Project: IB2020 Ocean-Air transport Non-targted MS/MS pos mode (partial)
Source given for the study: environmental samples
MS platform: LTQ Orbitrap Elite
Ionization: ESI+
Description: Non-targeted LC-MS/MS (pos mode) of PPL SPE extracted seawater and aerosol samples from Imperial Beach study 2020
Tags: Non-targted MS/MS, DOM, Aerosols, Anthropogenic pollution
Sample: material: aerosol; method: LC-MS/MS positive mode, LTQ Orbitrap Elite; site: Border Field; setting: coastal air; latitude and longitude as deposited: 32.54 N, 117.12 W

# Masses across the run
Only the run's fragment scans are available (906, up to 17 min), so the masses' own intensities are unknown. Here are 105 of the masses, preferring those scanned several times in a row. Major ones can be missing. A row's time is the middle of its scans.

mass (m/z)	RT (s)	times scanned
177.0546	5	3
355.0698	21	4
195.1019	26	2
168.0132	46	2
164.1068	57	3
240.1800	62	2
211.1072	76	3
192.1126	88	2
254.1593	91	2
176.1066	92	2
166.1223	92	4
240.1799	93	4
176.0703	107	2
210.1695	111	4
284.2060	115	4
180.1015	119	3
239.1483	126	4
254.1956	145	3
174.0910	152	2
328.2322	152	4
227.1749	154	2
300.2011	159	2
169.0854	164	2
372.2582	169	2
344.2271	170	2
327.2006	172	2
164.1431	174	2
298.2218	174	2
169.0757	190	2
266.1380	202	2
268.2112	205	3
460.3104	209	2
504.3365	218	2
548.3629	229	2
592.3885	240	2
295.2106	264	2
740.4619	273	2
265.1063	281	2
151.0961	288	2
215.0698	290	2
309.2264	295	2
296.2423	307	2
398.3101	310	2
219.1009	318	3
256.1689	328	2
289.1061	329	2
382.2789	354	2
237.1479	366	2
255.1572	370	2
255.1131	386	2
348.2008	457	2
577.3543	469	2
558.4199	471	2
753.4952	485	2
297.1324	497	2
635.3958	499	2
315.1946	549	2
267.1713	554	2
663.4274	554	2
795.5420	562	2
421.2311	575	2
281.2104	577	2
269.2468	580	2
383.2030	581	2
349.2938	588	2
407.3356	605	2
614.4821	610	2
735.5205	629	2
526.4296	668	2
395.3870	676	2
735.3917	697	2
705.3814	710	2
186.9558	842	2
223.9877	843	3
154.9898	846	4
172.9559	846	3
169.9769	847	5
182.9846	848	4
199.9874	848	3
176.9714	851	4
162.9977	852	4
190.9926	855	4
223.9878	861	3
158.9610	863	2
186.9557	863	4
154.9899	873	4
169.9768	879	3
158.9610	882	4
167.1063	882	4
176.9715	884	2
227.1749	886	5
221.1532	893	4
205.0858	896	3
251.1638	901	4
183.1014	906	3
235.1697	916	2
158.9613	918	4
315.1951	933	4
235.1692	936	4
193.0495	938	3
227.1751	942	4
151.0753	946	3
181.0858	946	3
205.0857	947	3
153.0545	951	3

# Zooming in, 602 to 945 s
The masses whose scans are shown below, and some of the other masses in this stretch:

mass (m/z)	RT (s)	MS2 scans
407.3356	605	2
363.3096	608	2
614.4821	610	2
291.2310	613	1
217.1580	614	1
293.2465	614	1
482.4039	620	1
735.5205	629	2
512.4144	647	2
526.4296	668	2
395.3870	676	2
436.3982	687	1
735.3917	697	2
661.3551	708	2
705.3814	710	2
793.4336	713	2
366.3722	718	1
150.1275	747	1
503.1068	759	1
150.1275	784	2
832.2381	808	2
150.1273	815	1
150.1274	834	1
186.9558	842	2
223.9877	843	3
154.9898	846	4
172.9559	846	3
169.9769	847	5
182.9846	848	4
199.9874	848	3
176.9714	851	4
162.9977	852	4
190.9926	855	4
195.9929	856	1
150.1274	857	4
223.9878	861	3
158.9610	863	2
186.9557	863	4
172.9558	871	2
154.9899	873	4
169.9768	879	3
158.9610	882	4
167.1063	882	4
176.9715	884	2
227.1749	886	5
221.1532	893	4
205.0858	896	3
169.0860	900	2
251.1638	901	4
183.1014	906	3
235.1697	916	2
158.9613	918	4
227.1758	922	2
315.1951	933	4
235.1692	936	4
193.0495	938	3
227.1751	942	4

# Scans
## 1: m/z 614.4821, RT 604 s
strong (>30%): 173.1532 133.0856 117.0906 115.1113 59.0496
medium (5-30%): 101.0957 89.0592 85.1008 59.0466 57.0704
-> Likely formula C31H64O10 ([M+NH4]+, ion C31H68NO10+). Confidence 0.97. Likely class: Organooxygen compounds.
Assigned peaks:
57.0704 = C4H9+
59.0496 = C3H7O+
85.1008 = C6H13+
89.0592 = C4H9O2+
101.0957 = C6H13O+
115.1113 = C7H15O+
117.0906 = C6H13O2+
133.0856 = C6H13O3+
173.1532 = C10H21O2+

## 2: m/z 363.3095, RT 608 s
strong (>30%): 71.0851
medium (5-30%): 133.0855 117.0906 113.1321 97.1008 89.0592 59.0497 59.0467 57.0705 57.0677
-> Likely formula C20H42O5 ([M+H]+, ion C20H43O5+). Confidence 0.96. Likely class: Organooxygen compounds.
Assigned peaks:
57.0705 = C4H9+
59.0497 = C3H7O+
71.0851 = C5H11+
97.1008 = C7H13+
113.1321 = C8H17+
117.0906 = C6H13O2+
Possible structures for C20H42O5 [M+H]+ (probability):
CCCCC(CC)COCC(C)OCC(C)OCC(C)OCC(C)O 0.17
CCCCCCCCOCC(C)OCC(C)OCC(C)OCC(C)O 0.14
3,6,9,12-Tetraoxatetracosan-1-ol, CCCCCCCCCCCCOCCOCCOCCOCCO 0.07
2-[2-[2-(2-octoxypropoxy)propoxy]propoxy]propan-1-ol, CCCCCCCCOC(C)COC(C)COC(C)COC(C)CO 0.04
CCCCC(CC)COC(C)COC(C)COC(C)COC(C)CO 0.03
not listed 0.55

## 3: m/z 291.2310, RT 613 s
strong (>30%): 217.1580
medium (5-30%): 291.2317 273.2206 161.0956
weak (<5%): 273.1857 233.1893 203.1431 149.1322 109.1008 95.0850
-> The ion is C19H31O2+. Confidence 1.00.
Assigned peaks:
109.1008 = C8H13+
161.0956 = C11H13O+
217.1580 = C15H21O+
273.2206 = C19H29O+
291.2317 = precursor

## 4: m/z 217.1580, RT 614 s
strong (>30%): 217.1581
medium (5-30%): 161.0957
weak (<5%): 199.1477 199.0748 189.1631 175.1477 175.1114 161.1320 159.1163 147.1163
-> The ion is C15H21O+. Confidence 1.00.
Assigned peaks:
147.1163 = C11H15+
159.1163 = C12H15+
161.0957 = C11H13O+
161.1320 = C12H17+
175.1114 = C12H15O+
175.1477 = C13H19+
189.1631 = C14H21+
199.1477 = C15H19+
217.1581 = precursor

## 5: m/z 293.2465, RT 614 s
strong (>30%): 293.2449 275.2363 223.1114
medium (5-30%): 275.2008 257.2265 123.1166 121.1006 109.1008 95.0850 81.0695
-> The ion is C19H33O2+. Confidence 1.00.
Assigned peaks:
81.0695 = C6H9+
95.0850 = C7H11+
109.1008 = C8H13+
121.1006 = C9H13+
123.1166 = C9H15+
257.2265 = C19H29+
275.2363 = C19H31O+
293.2449 = precursor

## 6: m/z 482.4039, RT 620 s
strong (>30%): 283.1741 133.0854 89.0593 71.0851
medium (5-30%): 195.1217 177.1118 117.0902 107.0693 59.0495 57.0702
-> Likely formula C25H52O7 ([M+NH4]+, ion C25H56NO7+). Confidence 0.95. Likely class: Organooxygen compounds.
Assigned peaks:
57.0702 = C4H9+
59.0495 = C3H7O+
71.0851 = C5H11+
107.0693 = C4H11O3+
117.0902 = C6H13O2+
195.1217 = C8H19O5+
283.1741 = C12H27O7+

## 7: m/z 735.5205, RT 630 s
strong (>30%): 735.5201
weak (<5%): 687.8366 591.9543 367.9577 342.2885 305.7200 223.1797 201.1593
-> Tentative composition C37H76NaO12+. Another ion of the same compound would help confirm this.

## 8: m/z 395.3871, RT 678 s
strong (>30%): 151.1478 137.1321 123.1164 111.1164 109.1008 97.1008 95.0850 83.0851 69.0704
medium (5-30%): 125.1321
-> Likely formula C26H50O2 ([M+H]+, ion C26H51O2+). Confidence 0.80.
Assigned peaks:
69.0704 = C5H9+
83.0851 = C6H11+
95.0850 = C7H11+
97.1008 = C7H13+
109.1008 = C8H13+
111.1164 = C8H15+
123.1164 = C9H15+
125.1321 = C9H17+
137.1321 = C10H17+
151.1478 = C11H19+

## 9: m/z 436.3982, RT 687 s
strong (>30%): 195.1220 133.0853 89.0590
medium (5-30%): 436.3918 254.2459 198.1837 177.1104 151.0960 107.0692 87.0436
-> The ion is C24H54NO5+. Confidence 0.99. Likely class: Organooxygen compounds.
Assigned peaks:
87.0436 = C4H7O2+
107.0692 = C4H11O3+
151.0960 = C6H15O4+
195.1220 = C8H19O5+
198.1837 = C12H24NO+

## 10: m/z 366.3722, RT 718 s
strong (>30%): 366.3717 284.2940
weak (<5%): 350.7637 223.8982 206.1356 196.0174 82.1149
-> Tentative composition C24H48NO+. Confidence 0.84.
Assigned peaks:
284.2940 = C18H38NO+
366.3717 = precursor
Possible structures for C24H47NO [M+H]+ (probability):
N-cyclohexyloctadecanamide, CCCCCCCCCCCCCCCCCC(=O)NC1CCCCC1 0.11
not listed 0.89

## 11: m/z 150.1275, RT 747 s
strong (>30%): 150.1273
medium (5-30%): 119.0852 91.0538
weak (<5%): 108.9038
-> The ion is C10H16N+. Confidence 1.00. Likely class: Benzene and substituted derivatives.
Assigned peaks:
91.0538 = C7H7+
119.0852 = C9H11+
150.1273 = precursor

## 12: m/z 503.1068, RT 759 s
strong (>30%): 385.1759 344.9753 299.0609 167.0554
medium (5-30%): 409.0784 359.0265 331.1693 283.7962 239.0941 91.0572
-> Reads as siloxane background ion. A better scan would help confirm this. Confidence 0.93.

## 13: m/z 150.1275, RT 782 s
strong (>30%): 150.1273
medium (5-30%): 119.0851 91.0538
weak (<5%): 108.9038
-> The ion is C10H16N+. Confidence 1.00. Likely class: Benzene and substituted derivatives.
Assigned peaks:
91.0538 = C7H7+
119.0851 = C9H11+
150.1273 = precursor

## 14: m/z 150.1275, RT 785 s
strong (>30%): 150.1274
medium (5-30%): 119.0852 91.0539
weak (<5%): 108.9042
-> The ion is C10H16N+. Confidence 1.00. Likely class: Benzene and substituted derivatives.
Assigned peaks:
91.0539 = C7H7+
119.0852 = C9H11+
150.1274 = precursor

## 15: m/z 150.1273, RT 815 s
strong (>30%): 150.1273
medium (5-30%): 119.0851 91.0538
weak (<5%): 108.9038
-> The ion is C10H16N+. Confidence 1.00. Likely class: Benzene and substituted derivatives.
Assigned peaks:
91.0538 = C7H7+
119.0851 = C9H11+
150.1273 = precursor

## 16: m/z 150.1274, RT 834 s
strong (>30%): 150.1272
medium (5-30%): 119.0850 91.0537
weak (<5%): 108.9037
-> The ion is C10H16N+. Confidence 1.00. Likely class: Benzene and substituted derivatives.
Assigned peaks:
91.0537 = C7H7+
119.0850 = C9H11+
150.1272 = precursor

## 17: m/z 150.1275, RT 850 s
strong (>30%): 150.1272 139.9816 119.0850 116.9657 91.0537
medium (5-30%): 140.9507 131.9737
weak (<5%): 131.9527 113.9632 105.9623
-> The ion is C10H16N+. Confidence 1.00. Likely class: Benzene and substituted derivatives.
Assigned peaks:
91.0537 = C7H7+
119.0850 = C9H11+
150.1272 = precursor

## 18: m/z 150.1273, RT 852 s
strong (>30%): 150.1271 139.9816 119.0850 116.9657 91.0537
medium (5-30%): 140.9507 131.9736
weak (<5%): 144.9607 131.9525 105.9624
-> The ion is C10H16N+. Confidence 1.00. Likely class: Benzene and substituted derivatives.
Assigned peaks:
91.0537 = C7H7+
119.0850 = C9H11+
150.1271 = precursor

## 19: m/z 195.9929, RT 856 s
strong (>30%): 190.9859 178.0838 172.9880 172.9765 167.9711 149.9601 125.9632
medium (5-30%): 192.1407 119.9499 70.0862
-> Reads as inorganic or metal-containing ion. Confidence 0.80.

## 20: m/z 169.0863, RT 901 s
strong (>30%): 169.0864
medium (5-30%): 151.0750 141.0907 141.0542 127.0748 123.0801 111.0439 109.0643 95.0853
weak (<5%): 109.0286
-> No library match. No formula scored well. Mass differences fit H2O to 151.0750, C2H4 to 141.0542, C2H2O to 127.0748, CH2O2 to 123.0801. By mass alone: 151.0750 C9H11O2+, 141.0907 C8H13O2+, 141.0542 C7H9O3+, 127.0748 C7H11O2+, 123.0801 C8H11O+, 111.0439 C6H7O2+, 109.0643 C7H9O+, 95.0853 C7H11+.

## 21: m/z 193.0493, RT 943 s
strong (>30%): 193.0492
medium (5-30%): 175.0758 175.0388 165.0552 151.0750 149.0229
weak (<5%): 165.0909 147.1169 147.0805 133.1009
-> The ion is C10H9O4+.

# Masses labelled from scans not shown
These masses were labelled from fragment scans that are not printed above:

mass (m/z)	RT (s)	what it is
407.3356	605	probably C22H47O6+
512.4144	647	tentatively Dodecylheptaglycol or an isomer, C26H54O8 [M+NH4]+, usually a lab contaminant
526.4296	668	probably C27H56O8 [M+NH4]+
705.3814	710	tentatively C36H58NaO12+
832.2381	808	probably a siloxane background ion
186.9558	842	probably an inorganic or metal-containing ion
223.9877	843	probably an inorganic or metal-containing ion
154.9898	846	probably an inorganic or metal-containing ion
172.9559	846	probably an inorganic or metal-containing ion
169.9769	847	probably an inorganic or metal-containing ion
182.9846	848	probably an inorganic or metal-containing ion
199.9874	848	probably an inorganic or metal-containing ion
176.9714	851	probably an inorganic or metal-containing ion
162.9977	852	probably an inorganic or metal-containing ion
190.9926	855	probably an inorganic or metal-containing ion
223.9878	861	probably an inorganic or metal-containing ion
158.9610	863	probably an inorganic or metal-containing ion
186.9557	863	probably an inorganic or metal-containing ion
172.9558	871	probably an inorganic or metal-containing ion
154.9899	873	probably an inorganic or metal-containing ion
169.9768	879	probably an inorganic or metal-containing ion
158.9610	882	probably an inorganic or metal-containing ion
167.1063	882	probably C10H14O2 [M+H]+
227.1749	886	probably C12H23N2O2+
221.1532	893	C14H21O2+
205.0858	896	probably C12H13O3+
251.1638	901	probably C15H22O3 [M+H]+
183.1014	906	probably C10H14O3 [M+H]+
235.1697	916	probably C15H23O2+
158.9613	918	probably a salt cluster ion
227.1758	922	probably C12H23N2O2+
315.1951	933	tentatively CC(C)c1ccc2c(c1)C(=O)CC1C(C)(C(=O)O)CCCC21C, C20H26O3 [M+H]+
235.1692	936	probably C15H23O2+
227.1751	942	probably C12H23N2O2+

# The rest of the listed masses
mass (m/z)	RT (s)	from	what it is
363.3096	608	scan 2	probably C20H42O5 [M+H]+
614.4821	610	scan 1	probably C31H64O10 [M+NH4]+
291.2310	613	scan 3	C19H31O2+
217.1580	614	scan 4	C15H21O+
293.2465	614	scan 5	C19H33O2+
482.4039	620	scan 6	probably C25H52O7 [M+NH4]+
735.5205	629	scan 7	tentatively C37H76NaO12+
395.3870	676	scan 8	probably C26H50O2 [M+H]+
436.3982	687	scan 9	C24H54NO5+
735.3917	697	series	likely an ethoxylated polymer, in a series 44.026 Da apart in neutral mass
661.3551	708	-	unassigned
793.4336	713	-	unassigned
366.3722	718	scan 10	tentatively C24H48NO+
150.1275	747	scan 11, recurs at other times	C10H16N+ (perhaps background, or a peak's tail)
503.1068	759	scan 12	probably a siloxane background ion
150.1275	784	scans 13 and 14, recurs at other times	C10H16N+ (perhaps background, or a peak's tail)
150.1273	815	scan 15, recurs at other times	C10H16N+ (perhaps background, or a peak's tail)
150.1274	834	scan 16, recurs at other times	C10H16N+ (perhaps background, or a peak's tail)
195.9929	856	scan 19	probably an inorganic or metal-containing ion
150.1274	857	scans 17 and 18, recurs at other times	C10H16N+ (perhaps background, or a peak's tail)
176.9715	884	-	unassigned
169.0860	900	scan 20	unassigned
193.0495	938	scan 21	probably C10H9O4+